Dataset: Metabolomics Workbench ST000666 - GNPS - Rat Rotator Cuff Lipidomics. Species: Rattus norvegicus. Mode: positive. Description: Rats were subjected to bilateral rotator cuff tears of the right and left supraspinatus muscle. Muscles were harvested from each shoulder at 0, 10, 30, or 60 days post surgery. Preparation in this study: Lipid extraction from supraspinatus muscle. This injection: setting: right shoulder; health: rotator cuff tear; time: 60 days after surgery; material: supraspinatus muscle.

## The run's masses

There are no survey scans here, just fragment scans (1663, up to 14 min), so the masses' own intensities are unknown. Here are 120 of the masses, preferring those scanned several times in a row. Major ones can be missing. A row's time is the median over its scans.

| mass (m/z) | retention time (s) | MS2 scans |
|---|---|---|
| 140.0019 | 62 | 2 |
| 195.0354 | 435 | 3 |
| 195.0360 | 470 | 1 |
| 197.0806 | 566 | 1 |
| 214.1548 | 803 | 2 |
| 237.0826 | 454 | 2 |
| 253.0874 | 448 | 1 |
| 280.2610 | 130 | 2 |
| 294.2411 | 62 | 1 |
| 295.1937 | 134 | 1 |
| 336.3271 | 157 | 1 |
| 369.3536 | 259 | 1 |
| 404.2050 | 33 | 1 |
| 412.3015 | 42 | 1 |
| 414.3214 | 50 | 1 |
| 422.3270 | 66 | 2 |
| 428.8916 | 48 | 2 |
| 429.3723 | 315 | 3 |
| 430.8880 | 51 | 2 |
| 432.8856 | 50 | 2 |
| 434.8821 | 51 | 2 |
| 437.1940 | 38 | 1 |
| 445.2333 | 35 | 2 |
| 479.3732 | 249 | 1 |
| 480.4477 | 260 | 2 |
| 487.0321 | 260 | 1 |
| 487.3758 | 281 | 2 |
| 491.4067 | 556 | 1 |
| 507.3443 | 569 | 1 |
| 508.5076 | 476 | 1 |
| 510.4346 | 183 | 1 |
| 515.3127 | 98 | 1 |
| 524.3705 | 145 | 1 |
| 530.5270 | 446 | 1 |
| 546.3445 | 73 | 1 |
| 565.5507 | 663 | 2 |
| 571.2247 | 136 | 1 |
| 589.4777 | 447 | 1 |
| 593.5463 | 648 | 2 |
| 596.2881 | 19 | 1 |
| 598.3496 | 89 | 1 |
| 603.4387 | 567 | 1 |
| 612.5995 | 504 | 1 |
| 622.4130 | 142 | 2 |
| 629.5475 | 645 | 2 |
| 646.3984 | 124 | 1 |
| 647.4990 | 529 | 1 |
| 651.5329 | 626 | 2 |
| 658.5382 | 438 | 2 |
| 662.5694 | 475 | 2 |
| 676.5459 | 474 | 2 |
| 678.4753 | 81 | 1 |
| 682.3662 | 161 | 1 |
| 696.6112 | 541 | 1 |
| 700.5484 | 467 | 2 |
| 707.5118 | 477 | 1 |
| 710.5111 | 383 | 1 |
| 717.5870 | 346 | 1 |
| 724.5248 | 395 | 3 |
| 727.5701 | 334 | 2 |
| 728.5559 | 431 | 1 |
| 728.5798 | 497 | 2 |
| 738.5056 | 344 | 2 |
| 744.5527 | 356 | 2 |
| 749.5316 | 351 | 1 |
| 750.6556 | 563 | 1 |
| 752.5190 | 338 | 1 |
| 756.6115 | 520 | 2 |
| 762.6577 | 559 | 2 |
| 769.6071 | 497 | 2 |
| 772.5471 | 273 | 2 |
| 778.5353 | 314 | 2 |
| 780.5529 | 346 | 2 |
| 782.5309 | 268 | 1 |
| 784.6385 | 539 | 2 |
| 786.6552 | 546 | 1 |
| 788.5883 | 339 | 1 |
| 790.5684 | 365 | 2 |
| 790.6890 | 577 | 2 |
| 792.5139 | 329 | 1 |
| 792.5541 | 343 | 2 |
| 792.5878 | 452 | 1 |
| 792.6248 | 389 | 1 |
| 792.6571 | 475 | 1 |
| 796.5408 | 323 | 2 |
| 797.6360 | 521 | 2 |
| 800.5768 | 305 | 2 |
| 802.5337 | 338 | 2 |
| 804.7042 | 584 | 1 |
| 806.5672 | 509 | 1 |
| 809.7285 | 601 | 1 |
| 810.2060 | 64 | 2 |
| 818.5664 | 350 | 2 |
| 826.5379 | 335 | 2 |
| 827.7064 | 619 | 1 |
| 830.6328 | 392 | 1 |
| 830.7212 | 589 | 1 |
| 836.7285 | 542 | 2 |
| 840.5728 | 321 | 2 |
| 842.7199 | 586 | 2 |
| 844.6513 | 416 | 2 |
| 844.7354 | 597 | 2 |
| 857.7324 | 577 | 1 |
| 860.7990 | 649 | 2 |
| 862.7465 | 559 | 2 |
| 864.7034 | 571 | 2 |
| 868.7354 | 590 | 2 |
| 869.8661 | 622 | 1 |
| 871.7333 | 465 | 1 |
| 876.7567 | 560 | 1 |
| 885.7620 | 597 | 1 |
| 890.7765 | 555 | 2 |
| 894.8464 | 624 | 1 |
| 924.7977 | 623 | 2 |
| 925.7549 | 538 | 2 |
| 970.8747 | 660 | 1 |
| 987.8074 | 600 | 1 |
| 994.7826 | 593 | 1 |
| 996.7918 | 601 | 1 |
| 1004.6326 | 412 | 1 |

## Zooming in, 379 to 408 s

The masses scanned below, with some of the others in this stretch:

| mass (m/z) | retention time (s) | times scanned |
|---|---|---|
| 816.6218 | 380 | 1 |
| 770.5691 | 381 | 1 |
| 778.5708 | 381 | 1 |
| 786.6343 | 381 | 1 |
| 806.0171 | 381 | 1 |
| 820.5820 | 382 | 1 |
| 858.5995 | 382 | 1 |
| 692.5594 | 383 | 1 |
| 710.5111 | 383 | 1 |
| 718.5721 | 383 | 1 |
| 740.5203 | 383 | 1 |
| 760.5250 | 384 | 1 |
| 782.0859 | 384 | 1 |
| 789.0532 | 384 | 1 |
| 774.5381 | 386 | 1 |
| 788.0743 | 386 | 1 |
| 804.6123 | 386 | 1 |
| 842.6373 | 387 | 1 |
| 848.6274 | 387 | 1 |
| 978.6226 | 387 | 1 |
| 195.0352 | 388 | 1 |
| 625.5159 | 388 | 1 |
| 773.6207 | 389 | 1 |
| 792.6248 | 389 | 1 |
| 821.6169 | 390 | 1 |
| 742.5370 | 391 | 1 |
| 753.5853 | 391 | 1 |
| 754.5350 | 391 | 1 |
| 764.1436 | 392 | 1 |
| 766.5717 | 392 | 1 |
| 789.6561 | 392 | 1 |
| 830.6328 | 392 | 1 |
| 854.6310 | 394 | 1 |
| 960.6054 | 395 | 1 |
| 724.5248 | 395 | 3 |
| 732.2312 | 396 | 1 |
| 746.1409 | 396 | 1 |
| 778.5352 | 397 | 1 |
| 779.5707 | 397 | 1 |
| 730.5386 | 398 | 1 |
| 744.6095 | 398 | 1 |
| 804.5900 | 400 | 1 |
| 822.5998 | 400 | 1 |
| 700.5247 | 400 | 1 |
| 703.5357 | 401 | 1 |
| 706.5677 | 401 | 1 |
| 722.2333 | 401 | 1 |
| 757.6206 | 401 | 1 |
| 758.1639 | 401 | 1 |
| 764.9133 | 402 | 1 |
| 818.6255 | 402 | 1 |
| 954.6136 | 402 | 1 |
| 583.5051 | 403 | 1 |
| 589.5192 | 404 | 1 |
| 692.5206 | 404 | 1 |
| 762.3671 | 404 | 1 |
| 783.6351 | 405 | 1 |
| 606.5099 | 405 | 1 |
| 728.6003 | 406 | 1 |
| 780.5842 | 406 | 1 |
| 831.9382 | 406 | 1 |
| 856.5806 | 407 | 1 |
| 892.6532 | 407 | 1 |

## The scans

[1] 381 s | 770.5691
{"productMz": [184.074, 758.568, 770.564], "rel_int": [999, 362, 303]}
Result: Composition C43H81NO8P+; not identified further. Confidence 0.93. Likely class: Glycerophospholipids.
Peak assignments: 770.564: precursor | 184.074: C5H15NO4P+

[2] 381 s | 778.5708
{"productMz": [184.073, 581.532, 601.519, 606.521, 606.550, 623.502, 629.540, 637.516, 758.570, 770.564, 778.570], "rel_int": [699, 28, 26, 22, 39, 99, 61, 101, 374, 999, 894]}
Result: Best ion formula, uncertain: C45H81NO7P+.

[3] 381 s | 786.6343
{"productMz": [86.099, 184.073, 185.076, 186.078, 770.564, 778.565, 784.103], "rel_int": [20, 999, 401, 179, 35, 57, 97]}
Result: Formula only (level 4): ion C45H89NO7P+; adduct uncertain.
Peak assignments: 184.073: C5H15NO4P+

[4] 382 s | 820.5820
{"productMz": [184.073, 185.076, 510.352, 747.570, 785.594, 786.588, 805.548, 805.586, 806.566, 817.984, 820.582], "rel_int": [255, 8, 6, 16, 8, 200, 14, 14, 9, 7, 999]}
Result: Best ion formula, uncertain: C47H83NO8P+. Confidence 0.80.
Peak assignments: 820.582: precursor | 747.570: C45H80O6P+ (C2H3NO2 lost) | 184.073: C5H15NO4P+

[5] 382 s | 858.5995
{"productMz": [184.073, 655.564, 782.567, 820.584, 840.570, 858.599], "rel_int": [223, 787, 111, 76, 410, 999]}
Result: Ion C50H85NO8P+, likely [M+H]+ of C50H84NO8P; structure open. Confidence 0.77. Likely class: Glycerophospholipids. A better scan would help confirm this.
Peak assignments: 858.599: precursor | 820.584: C47H83NO8P+ (C3H2 lost) | 782.567: C44H81NO8P+ (C6H4 lost) | 655.564: C43H75O4+ | 184.073: C5H15NO4P+

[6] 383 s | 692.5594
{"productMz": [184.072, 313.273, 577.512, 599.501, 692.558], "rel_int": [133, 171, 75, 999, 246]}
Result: Reads as inorganic or metal-containing ion. Confidence 0.80.

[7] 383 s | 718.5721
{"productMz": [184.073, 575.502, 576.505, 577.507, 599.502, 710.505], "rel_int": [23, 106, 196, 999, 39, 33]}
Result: Best ion formula, uncertain: C40H81NO7P+. A better scan would help confirm this. Confidence 0.66.
Peak assignments: 575.502: C37H67O4+

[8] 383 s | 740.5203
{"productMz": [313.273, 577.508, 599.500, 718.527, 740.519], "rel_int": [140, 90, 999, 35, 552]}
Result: [M+H]+ of PE 36:4, C41H74NO8P (rule-based lipid annotation).
Peak assignments: 740.519: precursor | 599.500: C39H67O4+ | 313.273: C19H37O3+

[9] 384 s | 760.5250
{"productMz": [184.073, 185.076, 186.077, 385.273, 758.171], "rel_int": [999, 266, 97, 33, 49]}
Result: Lipid: PC O-36:8 (C44H74NO7P, [M+H]+).
Peak assignments: 184.073: C5H15NO4P+

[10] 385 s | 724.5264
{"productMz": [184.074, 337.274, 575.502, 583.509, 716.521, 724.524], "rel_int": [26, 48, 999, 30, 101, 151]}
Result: Best ion formula, uncertain: C41H75NO7P+. Confidence 0.81. Likely class: Glycerophospholipids.
Peak assignments: 724.524: precursor | 575.502: C37H67O4+ | 337.274: C21H37O3+

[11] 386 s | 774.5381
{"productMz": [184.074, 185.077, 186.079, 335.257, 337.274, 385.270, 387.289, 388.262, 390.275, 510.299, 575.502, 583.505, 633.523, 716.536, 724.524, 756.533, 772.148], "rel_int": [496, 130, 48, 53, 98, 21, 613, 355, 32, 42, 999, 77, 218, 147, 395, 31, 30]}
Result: Best ion formula, uncertain: C45H77NO7P+. Confidence 0.75. Likely class: Glycerophospholipids.
Peak assignments: 724.524: C41H75NO7P+ (C4H2 lost) | 716.536: C43H75NO5P+ (C2H2O2 lost) | 633.523: C43H69O3+ | 583.505: C39H67O3+ | 575.502: C37H67O4+ | 510.299: C27H45NO6P+ | 387.289: C25H39O3+ | 337.274: C21H37O3+ | 335.257: C21H35O3+ | 184.074: C5H15NO4P+

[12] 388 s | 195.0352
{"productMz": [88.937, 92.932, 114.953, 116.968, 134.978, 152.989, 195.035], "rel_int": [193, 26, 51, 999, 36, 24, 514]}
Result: Reads as inorganic or metal-containing ion. Confidence 0.80.

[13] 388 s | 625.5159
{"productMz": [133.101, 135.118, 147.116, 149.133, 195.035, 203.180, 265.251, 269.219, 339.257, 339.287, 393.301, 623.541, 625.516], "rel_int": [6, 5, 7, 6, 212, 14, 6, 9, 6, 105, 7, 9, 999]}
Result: Best ion formula, uncertain: C41H69O4+. A better scan would help confirm this.

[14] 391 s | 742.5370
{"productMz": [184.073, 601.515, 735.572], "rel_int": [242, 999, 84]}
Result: Best ion formula, uncertain: C41H77NO8P+.

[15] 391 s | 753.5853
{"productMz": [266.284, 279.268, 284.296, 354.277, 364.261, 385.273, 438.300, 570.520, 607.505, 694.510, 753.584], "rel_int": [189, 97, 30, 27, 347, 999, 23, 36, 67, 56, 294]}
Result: Tentatively the lipid SM 36:1;O2 (C41H83N2O6P, [M+Na]+). Confidence 0.65.
Peak assignments: 753.584: precursor | 279.268: C19H35O+ | 266.284: C18H36N+

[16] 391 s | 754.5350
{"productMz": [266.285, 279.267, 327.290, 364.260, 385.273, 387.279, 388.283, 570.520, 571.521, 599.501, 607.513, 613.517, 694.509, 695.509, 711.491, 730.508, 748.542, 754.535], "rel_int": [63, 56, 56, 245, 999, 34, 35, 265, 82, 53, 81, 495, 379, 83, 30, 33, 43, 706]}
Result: phosphatidylethanolamine; PE 37:4; C42H76NO8P; [M+H]+.
Peak assignments: 754.535: precursor | 613.517: C40H69O4+ | 599.501: C39H67O4+ | 385.273: C25H37O3+ | 364.260: C18H39NO4P+ | 327.290: C20H39O3+ | 279.267: C19H35O+ | 266.285: C18H36N+

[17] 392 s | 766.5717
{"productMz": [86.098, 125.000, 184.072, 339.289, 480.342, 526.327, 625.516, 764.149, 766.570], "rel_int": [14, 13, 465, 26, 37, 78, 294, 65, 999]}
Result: Level 3: PC O-36:5 | C44H80NO7P | [M+H]+.
Peak assignments: 766.570: precursor | 526.327: C28H49NO6P+ | 480.342: C24H51NO6P+ | 339.289: C21H39O3+ | 184.072: C5H15NO4P+

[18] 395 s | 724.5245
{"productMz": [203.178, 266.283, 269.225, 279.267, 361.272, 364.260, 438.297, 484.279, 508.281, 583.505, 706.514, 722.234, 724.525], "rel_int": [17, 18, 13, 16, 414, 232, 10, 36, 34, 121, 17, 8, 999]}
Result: Tentatively the lipid PE O-36:5 (C41H74NO7P, [M+H]+). Confidence 0.59.
Peak assignments: 724.525: precursor | 706.514: C41H73NO6P+ (H2O lost) | 583.505: C39H67O3+ | 364.260: C18H39NO4P+ | 361.272: C23H37O3+ | 266.283: C18H36N+

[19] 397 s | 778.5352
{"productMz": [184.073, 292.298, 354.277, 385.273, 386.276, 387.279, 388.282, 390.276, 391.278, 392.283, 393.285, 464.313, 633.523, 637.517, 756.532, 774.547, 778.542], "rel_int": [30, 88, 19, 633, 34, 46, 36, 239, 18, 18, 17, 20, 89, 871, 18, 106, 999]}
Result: PE 39:6, C44H76NO8P, [M+H]+; phosphatidylethanolamine by its class-specific fragments.
Peak assignments: 778.542: precursor | 390.276: C20H41NO4P+ | 292.298: C20H38N+

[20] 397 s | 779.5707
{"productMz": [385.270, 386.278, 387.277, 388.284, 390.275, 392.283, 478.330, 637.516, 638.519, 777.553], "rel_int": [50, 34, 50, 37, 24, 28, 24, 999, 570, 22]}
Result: Best ion formula, uncertain: C45H81NO7P+. What was isolated is the M+1 isotope of that ion. Confidence 0.52.

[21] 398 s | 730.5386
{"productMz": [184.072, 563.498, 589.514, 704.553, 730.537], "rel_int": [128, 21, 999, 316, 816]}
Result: Composition C40H77NO8P+; not identified further. A better scan would help confirm this.

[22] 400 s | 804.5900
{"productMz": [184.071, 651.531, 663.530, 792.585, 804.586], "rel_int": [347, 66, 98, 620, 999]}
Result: Ion C47H83NO7P+, likely [M+H-H2O]+ of C47H84NO8P; structure open. A better scan would help confirm this. Confidence 0.74.
Peak assignments: 804.586: precursor | 663.530: C37H76O7P+

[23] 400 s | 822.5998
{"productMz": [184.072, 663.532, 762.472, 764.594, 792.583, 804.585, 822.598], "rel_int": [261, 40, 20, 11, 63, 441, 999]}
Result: Elutes with scan 22, and the two masses fit one molecule, C47H84NO8P, as [M+H-H2O]+ there and [M+H]+ here. The ion is then C47H85NO8P+.
Peak assignments: 822.598: precursor | 804.585: C47H83NO7P+ (H2O lost)

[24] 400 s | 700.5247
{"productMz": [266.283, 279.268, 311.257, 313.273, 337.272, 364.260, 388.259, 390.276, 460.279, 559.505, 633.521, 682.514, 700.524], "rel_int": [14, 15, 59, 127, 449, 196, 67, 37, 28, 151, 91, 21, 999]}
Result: Composition C39H75NO7P+; not identified further. Confidence 1.00. Likely class: Glycerophospholipids.
Peak assignments: 700.524: precursor | 682.514: C39H73NO6P+ (H2O lost) | 633.521: C36H74O6P+ (C3HNO lost) | 559.505: C37H67O3+ | 460.279: C23H43NO6P+ | 390.276: C20H41NO4P+ | 388.259: C20H39NO4P+ | 364.260: C18H39NO4P+ | 337.272: C21H37O3+ | 313.273: C19H37O3+ | 311.257: C19H35O3+

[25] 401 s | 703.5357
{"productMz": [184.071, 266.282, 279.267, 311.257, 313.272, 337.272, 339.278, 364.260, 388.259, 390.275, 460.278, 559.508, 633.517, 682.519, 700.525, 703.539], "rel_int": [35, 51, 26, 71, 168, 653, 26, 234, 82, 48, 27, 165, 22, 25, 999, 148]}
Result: Best ion formula, uncertain: C38H76N2O7P+. Confidence 0.60.
Peak assignments: 703.539: precursor | 390.275: C20H41NO4P+ | 388.259: C20H39NO4P+ | 364.260: C18H39NO4P+ | 337.272: C21H37O3+ | 313.272: C19H37O3+ | 311.257: C19H35O3+ | 266.282: C18H36N+

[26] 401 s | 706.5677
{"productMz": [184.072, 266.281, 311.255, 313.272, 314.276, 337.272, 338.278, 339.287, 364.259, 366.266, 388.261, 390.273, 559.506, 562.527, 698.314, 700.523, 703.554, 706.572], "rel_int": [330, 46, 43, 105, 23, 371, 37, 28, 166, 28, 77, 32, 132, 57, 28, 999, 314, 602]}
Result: Best ion formula, uncertain: C39H81NO7P+.

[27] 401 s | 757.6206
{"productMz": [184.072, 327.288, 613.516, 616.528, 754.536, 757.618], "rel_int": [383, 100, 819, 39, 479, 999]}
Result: Best ion formula, uncertain: C43H86N2O6P+.

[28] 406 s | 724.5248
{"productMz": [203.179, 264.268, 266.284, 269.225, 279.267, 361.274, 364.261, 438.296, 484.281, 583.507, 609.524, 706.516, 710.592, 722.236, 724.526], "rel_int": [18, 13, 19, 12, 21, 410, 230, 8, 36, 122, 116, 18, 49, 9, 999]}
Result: Composition C41H75NO7P+; not identified further. Confidence 1.00.
Peak assignments: 724.526: precursor | 706.516: C41H73NO6P+ (H2O lost) | 583.507: C39H67O3+ | 484.281: C25H43NO6P+ | 361.274: C23H37O3+ | 279.267: C19H35O+ | 266.284: C18H36N+ | 203.179: C15H23+

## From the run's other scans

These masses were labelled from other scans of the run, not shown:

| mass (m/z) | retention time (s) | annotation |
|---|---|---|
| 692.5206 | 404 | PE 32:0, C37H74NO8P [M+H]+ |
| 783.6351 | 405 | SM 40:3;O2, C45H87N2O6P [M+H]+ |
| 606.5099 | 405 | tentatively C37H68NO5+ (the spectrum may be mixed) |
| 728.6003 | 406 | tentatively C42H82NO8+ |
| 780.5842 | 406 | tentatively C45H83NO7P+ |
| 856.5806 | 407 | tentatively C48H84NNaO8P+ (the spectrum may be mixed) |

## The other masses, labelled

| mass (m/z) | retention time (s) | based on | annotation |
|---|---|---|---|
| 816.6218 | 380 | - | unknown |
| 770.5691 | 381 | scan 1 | C43H81NO8P+ |
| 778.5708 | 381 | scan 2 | tentatively C45H81NO7P+ |
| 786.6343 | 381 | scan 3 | C45H89NO7P+ |
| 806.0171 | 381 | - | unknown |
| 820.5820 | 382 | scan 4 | tentatively C47H83NO8P+ |
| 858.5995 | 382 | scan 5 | probably C50H84NO8P [M+H]+ |
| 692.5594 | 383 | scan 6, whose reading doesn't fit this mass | unknown |
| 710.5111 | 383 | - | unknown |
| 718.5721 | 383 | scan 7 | tentatively C40H81NO7P+ |
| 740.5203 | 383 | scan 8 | PE 36:4, C41H74NO8P [M+H]+ |
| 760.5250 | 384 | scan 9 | PC O-36:8, C44H74NO7P [M+H]+ |
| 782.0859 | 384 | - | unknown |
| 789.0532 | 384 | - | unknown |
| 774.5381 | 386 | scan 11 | tentatively C45H77NO7P+ |
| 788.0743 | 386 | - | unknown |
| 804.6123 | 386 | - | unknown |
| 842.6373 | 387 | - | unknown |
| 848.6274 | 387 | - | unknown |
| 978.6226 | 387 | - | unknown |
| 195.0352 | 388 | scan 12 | probably an inorganic or metal-containing ion |
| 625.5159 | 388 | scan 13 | tentatively C41H69O4+ |
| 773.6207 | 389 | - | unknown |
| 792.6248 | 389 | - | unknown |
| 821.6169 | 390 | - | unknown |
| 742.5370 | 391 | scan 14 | tentatively C41H77NO8P+ |
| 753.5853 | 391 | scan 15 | tentatively SM 36:1;O2, C41H83N2O6P [M+Na]+ |
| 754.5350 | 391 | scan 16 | PE 37:4, C42H76NO8P [M+H]+ |
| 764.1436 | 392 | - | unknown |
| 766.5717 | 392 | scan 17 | PC O-36:5, C44H80NO7P [M+H]+ |
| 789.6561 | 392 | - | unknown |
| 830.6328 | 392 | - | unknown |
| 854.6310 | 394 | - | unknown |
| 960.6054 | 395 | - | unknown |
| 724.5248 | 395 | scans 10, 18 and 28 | tentatively PE O-36:5, C41H74NO7P [M+H]+ |
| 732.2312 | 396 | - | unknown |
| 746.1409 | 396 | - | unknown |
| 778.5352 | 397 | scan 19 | PE 39:6, C44H76NO8P [M+H]+ |
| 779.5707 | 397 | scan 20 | perhaps an isotope peak of C45H81NO7P+ |
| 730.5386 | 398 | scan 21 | probably C40H77NO8P+ |
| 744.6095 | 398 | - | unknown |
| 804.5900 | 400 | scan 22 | probably C47H84NO8P [M+H-H2O]+ |
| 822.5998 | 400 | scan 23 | tentatively C47H85NO8P+ |
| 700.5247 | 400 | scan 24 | C39H75NO7P+ |
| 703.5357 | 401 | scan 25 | tentatively C38H76N2O7P+ |
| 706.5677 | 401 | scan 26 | tentatively C39H81NO7P+ |
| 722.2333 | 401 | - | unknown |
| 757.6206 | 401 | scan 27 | tentatively C43H86N2O6P+ |
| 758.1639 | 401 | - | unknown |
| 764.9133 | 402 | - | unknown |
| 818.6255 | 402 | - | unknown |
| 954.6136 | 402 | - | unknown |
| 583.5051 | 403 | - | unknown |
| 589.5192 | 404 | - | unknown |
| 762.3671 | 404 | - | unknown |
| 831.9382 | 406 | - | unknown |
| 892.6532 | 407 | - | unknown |